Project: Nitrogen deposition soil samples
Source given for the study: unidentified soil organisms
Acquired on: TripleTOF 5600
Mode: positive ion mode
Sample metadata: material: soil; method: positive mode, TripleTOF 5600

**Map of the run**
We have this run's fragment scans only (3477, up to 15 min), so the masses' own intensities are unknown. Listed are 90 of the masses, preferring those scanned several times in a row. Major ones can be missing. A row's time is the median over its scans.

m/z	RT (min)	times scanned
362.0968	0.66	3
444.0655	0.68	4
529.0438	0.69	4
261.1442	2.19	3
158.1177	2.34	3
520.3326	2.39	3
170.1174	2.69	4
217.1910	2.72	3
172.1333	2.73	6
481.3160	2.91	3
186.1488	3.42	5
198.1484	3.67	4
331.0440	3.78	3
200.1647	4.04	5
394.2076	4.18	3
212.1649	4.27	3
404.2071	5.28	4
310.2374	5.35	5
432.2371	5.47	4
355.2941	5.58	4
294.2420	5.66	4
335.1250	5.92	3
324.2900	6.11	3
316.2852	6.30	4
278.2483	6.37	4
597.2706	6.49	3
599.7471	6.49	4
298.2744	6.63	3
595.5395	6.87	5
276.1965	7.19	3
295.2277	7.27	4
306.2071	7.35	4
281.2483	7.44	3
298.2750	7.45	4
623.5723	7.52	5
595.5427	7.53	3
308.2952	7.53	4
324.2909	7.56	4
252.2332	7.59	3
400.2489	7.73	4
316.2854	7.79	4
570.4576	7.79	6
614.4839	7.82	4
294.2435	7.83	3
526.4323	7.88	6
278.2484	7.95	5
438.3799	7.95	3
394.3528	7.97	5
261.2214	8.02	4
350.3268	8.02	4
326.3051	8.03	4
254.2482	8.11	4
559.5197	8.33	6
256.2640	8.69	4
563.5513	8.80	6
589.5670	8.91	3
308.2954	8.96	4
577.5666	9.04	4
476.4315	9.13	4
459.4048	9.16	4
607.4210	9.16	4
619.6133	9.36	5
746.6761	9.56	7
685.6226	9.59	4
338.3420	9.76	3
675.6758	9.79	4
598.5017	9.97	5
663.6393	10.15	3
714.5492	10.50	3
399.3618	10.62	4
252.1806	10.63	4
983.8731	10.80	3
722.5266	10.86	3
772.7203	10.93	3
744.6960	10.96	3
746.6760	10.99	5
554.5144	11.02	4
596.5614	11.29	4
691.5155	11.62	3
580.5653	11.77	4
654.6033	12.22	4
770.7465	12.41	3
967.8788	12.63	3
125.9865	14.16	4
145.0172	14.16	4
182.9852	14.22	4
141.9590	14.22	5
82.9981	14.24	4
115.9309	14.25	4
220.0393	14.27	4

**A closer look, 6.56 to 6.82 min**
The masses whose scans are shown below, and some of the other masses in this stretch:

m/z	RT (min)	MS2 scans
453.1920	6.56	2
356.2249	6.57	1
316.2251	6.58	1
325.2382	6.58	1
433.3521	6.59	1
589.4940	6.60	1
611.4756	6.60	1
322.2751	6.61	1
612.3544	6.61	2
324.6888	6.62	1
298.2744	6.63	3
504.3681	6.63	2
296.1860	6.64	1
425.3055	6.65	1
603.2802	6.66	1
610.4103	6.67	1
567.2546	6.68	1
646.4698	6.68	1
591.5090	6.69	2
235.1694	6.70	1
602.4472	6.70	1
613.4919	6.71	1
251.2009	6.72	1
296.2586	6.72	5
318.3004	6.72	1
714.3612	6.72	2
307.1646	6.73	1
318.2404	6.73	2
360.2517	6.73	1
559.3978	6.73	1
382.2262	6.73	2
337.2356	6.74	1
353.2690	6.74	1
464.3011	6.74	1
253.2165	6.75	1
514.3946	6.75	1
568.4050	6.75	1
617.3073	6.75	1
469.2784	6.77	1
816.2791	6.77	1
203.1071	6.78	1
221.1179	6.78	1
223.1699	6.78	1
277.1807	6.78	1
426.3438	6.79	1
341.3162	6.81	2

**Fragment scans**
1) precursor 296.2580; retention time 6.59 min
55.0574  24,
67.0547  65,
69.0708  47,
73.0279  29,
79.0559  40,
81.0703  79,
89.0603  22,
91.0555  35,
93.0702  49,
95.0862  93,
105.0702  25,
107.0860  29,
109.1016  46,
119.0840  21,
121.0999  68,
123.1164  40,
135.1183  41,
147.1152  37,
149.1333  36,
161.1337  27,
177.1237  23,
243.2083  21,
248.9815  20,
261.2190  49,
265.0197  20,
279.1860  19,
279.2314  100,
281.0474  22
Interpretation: The ion is C18H34NO2+.
Fragment ions:
67.0547 C5H7+
69.0708 C5H9+
73.0279 C3H5O2+
79.0559 C6H7+
81.0703 C6H9+
91.0555 C7H7+
93.0702 C7H9+
95.0862 C7H11+
105.0702 C8H9+
107.0860 C8H11+ (loss of C10H23NO2)
109.1016 C8H13+ (loss of C10H21NO2)
121.0999 C9H13+ (loss of C9H21NO2)
123.1164 C9H15+ (loss of C9H19NO2)
135.1183 C10H15+ (loss of C8H19NO2)
149.1333 C11H17+ (loss of C7H17NO2)
161.1337 C12H17+
279.2314 C18H31O2+ (loss of NH3)

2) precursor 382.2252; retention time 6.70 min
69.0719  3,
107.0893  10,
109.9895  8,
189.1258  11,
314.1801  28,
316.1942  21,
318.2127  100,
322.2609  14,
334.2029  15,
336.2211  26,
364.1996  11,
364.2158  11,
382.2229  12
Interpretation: Tentative composition C17H36NO6S+.
Fragment ions:
109.9895 CH4NO3S+
189.1258 C13H17O+
314.1801 C16H28NO3S+
316.1942 C16H30NO3S+
318.2127 C16H32NO3S+ (loss of CH2O2 + H2O)
322.2609 C16H36NO5+ (loss of COS)
334.2029 C16H32NO4S+ (loss of CH4O2)
336.2211 C16H34NO4S+ (loss of CH2O2)
364.2158 C17H34NO5S+ (loss of H2O)
382.2229 precursor

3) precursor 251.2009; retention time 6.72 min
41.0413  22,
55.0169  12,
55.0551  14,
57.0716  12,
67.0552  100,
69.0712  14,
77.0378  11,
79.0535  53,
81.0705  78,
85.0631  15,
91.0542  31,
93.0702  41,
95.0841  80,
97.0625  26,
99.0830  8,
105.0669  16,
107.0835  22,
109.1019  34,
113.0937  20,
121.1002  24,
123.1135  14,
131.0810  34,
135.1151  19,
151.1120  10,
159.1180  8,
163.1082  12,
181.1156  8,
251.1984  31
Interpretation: The ion is C16H27O2+. Likely class: Fatty Acyls.
Fragment ions:
55.0169 C3H3O+ (loss of C13H24O)
55.0551 C4H7+ (loss of C12H20O2)
67.0552 C5H7+ (loss of C11H20O2)
69.0712 C5H9+ (loss of C11H18O2)
77.0378 C6H5+ (loss of C10H22O2)
79.0535 C6H7+ (loss of C10H20O2)
81.0705 C6H9+ (loss of C10H18O2)
91.0542 C7H7+ (loss of C9H20O2)
93.0702 C7H9+ (loss of C9H18O2)
95.0841 C7H11+ (loss of C9H16O2)
109.1019 C8H13+ (loss of C8H14O2)
121.1002 C9H13+ (loss of C7H14O2)
151.1120 C10H15O+ (loss of C6H12O)
251.1984 precursor

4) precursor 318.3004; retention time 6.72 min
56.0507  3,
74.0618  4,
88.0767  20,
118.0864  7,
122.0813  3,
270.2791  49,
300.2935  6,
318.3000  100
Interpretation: The ion is C18H40NO3+.
Chance of each structure for C18H39NO3 [M+H]+:
N,N-bis(2-hydroxyethyl)tetradecan-1-amine oxide, CCCCCCCCCCCCCC[N+]([O-])(CCO)CCO 0.27
not listed 0.73
Fragment ions:
56.0507 C3H6N+
88.0767 C4H10NO+
118.0864 C5H12NO2+
122.0813 C4H12NO3+ (loss of C14H28)
270.2791 C17H36NO+ (loss of CH4O2)
318.3000 precursor

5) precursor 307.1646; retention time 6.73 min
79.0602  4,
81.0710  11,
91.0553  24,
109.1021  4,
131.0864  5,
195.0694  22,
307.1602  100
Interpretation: Candidate ion formulas, none certain: C16H23N2O4+, score 0.61. Top candidate: [M+H]+ of C16H22N2O4. Assuming C16H23N2O4+: peaks explained: 131.0864 C10H11+, 109.1021 C8H13+, 91.0553 C7H7+, 81.0710 C6H9+.

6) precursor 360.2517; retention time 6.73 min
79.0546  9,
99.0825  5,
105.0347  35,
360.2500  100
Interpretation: The ion is C20H35NNaO3+. This ion alone may not settle the call.
Fragment ions:
79.0546 C6H7+
105.0347 C7H5O+
360.2500 precursor

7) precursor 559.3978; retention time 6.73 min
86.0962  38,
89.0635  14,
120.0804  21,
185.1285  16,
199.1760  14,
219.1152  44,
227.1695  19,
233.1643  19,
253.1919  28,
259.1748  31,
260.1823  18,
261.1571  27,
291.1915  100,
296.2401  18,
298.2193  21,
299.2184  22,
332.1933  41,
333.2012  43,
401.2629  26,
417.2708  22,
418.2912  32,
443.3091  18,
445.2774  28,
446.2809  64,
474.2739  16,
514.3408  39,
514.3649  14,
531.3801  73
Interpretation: Losses from the precursor: C2H7N to 514.3408. By mass alone: 86.0962 C5H12N+. Commonly read as 86.0962 (leucine or isoleucine immonium), though other structures fit.

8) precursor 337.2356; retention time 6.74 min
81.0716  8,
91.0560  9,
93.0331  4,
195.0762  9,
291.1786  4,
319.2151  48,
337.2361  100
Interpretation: Tentative composition C18H34NaO4+. This ion alone may not settle the call.

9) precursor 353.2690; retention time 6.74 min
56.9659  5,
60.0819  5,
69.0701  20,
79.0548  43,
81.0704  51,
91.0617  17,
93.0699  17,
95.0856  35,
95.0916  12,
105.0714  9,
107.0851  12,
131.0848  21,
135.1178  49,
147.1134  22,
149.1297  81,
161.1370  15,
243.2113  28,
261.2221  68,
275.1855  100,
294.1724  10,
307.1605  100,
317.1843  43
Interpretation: Tentative composition C21H37O4+.

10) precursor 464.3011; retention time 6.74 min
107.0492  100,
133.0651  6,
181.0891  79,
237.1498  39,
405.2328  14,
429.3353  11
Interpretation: The ion is C26H42NO6+.
Fragment ions:
107.0492 C7H7O+
133.0651 C9H9O+
237.1498 C14H21O3+

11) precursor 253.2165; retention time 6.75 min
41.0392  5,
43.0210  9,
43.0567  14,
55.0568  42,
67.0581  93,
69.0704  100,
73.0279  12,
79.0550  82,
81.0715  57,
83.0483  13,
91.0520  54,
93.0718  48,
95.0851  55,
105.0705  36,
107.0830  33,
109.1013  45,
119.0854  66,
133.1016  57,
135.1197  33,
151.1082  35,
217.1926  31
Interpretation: The ion is C16H29O2+.
Fragment ions:
41.0392 C3H5+
69.0704 C5H9+ (loss of C11H20O2)
73.0279 C3H5O2+ (loss of C13H24)
79.0550 C6H7+ (loss of C10H22O2)
81.0715 C6H9+ (loss of C10H20O2)
83.0483 C5H7O+ (loss of C11H22O)
95.0851 C7H11+ (loss of C9H18O2)
105.0705 C8H9+
109.1013 C8H13+ (loss of C8H16O2)
119.0854 C9H11+
133.1016 C10H13+

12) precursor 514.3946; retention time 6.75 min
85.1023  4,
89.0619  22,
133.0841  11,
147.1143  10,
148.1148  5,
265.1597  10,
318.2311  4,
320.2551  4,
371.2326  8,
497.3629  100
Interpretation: Tentative composition C25H56NO9+. A better scan would help confirm this.

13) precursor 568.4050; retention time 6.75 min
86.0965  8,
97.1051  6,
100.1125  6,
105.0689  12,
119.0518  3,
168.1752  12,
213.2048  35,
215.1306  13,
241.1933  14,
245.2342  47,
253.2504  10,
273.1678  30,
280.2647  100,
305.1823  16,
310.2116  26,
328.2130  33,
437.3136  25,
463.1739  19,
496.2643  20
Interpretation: By mass alone: 168.1752 C11H22N+, 100.1125 C6H14N+, 86.0965 C5H12N+.

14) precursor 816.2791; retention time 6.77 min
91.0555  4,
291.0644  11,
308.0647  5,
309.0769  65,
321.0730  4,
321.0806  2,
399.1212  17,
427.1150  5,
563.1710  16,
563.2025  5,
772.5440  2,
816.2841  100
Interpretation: [M+NH4]+ of C50H38O10; best candidate, uncertain: O=C(Cc1ccccc1)Oc1c(OC(=O)Cc2ccccc2)c(-c2ccc(O)cc2)c(OC(=O)Cc2ccccc2)c(OC(=O)Cc2ccccc2)c1-c1ccc(O)cc1.
Chance of each structure for C50H38O10 [M+NH4]+:
O=C(Cc1ccccc1)Oc1c(OC(=O)Cc2ccccc2)c(-c2ccc(O)cc2)c(OC(=O)Cc2ccccc2)c(OC(=O)Cc2ccccc2)c1-c1ccc(O)cc1 0.51
not listed 0.49
Fragment ions:
91.0555 C7H7+
291.0644 C18H11O4+
308.0647 C10H14NO10+
309.0769 C18H13O5+
563.1710 C34H27O8+
816.2841 precursor

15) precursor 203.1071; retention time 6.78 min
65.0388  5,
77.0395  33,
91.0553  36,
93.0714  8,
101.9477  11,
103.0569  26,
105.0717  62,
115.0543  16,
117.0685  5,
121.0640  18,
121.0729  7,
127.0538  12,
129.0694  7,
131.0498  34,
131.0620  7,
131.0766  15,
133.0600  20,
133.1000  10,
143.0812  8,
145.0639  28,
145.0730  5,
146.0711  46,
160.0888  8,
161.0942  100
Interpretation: The ion is C13H15O2+. This ion alone may not settle the call. Much of the strong signal is not assigned to this ion.

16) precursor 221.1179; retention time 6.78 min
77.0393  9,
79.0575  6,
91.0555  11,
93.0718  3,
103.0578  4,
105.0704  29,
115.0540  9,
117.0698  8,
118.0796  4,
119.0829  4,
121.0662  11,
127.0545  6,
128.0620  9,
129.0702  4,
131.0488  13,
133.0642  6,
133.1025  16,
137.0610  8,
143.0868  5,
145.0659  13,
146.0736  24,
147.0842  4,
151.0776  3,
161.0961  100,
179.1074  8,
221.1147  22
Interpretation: The ion is C13H17O3+.
Fragment ions:
77.0393 C6H5+ (loss of C7H12O3)
91.0555 C7H7+ (loss of C6H10O3)
105.0704 C8H9+ (loss of C5H8O3)
115.0540 C9H7+ (loss of C4H10O3)
117.0698 C9H9+ (loss of C4H8O3)
121.0662 C8H9O+ (loss of C5H8O2)
127.0545 C10H7+
131.0488 C9H7O+ (loss of C4H10O2)
133.0642 C9H9O+ (loss of C4H8O2)
133.1025 C10H13+ (loss of C3H4O3)
137.0610 C8H9O2+ (loss of C5H8O)
143.0868 C11H11+ (loss of C2H6O3)
145.0659 C10H9O+ (loss of C3H8O2)
161.0961 C11H13O+ (loss of C2H4O2)
179.1074 C11H15O2+ (loss of C2H2O)

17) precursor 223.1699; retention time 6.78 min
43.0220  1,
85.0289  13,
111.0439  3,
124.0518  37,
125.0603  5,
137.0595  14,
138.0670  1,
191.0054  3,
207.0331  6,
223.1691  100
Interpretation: C14H23O2+; most likely C14H22O2 as [M+H]+. No structure assigned.
Fragment ions:
85.0289 C4H5O2+ (loss of C10H18)
111.0439 C6H7O2+ (loss of C8H16)
125.0603 C7H9O2+ (loss of C7H14)
137.0595 C8H9O2+ (loss of C6H14)
223.1691 precursor

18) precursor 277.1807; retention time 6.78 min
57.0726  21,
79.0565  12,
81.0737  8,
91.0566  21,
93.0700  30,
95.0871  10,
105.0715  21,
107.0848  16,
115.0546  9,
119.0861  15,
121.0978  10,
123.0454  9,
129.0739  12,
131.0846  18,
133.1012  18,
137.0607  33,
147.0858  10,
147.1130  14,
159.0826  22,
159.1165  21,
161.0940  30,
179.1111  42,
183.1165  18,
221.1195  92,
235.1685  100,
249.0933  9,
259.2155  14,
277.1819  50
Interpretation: The ion is C17H25O3+.
Fragment ions:
93.0700 C7H9+ (loss of C10H16O3)
95.0871 C7H11+ (loss of C10H14O3)
105.0715 C8H9+ (loss of C9H16O3)
107.0848 C8H11+ (loss of C9H14O3)
115.0546 C9H7+ (loss of C8H18O3)
119.0861 C9H11+ (loss of C8H14O3)
123.0454 C7H7O2+ (loss of C10H18O)
131.0846 C10H11+ (loss of C7H14O3)
133.1012 C10H13+ (loss of C7H12O3)
137.0607 C8H9O2+ (loss of C9H16O)
159.1165 C12H15+ (loss of C5H10O3)
183.1165 C14H15+
221.1195 C13H17O3+ (loss of C4H8)
235.1685 C15H23O2+ (loss of C2H2O)
277.1819 precursor

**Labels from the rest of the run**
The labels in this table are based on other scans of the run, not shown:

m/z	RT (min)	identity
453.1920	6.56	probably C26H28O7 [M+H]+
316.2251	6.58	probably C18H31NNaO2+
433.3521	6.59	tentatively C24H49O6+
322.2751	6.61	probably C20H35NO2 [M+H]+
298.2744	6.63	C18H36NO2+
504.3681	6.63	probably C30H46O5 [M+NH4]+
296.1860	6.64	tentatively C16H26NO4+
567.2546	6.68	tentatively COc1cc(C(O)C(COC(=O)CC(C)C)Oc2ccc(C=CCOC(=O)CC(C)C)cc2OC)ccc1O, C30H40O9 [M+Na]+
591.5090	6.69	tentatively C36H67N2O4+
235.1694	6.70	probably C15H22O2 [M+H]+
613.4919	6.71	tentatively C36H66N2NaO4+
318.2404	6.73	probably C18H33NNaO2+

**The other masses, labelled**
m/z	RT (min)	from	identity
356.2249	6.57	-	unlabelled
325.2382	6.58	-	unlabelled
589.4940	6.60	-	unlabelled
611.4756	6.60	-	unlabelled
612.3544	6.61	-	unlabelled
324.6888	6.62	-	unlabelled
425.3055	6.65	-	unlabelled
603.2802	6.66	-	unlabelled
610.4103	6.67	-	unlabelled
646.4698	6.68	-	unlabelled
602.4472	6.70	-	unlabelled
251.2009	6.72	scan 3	C16H27O2+
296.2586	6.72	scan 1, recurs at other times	C18H34NO2+ (perhaps background, or a peak's tail)
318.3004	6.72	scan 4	C18H40NO3+
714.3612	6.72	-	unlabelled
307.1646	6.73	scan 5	unlabelled
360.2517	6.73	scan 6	probably C20H35NNaO3+
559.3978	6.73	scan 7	unlabelled
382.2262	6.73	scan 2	tentatively C17H36NO6S+
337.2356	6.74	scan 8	tentatively C18H34NaO4+
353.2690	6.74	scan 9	tentatively C21H37O4+
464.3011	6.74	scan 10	C26H42NO6+
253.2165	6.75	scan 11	C16H29O2+
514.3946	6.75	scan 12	tentatively C25H56NO9+
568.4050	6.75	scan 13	unlabelled
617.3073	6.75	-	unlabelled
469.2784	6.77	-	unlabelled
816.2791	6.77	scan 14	tentatively O=C(Cc1ccccc1)Oc1c(OC(=O)Cc2ccccc2)c(-c2ccc(O)cc2)c(OC(=O)Cc2ccccc2)c(OC(=O)Cc2ccccc2)c1-c1ccc(O)cc1, C50H38O10 [M+NH4]+
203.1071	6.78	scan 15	probably C13H15O2+ (the spectrum may be mixed)
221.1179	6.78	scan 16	C13H17O3+
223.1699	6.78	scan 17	probably C14H22O2 [M+H]+
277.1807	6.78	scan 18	C17H25O3+
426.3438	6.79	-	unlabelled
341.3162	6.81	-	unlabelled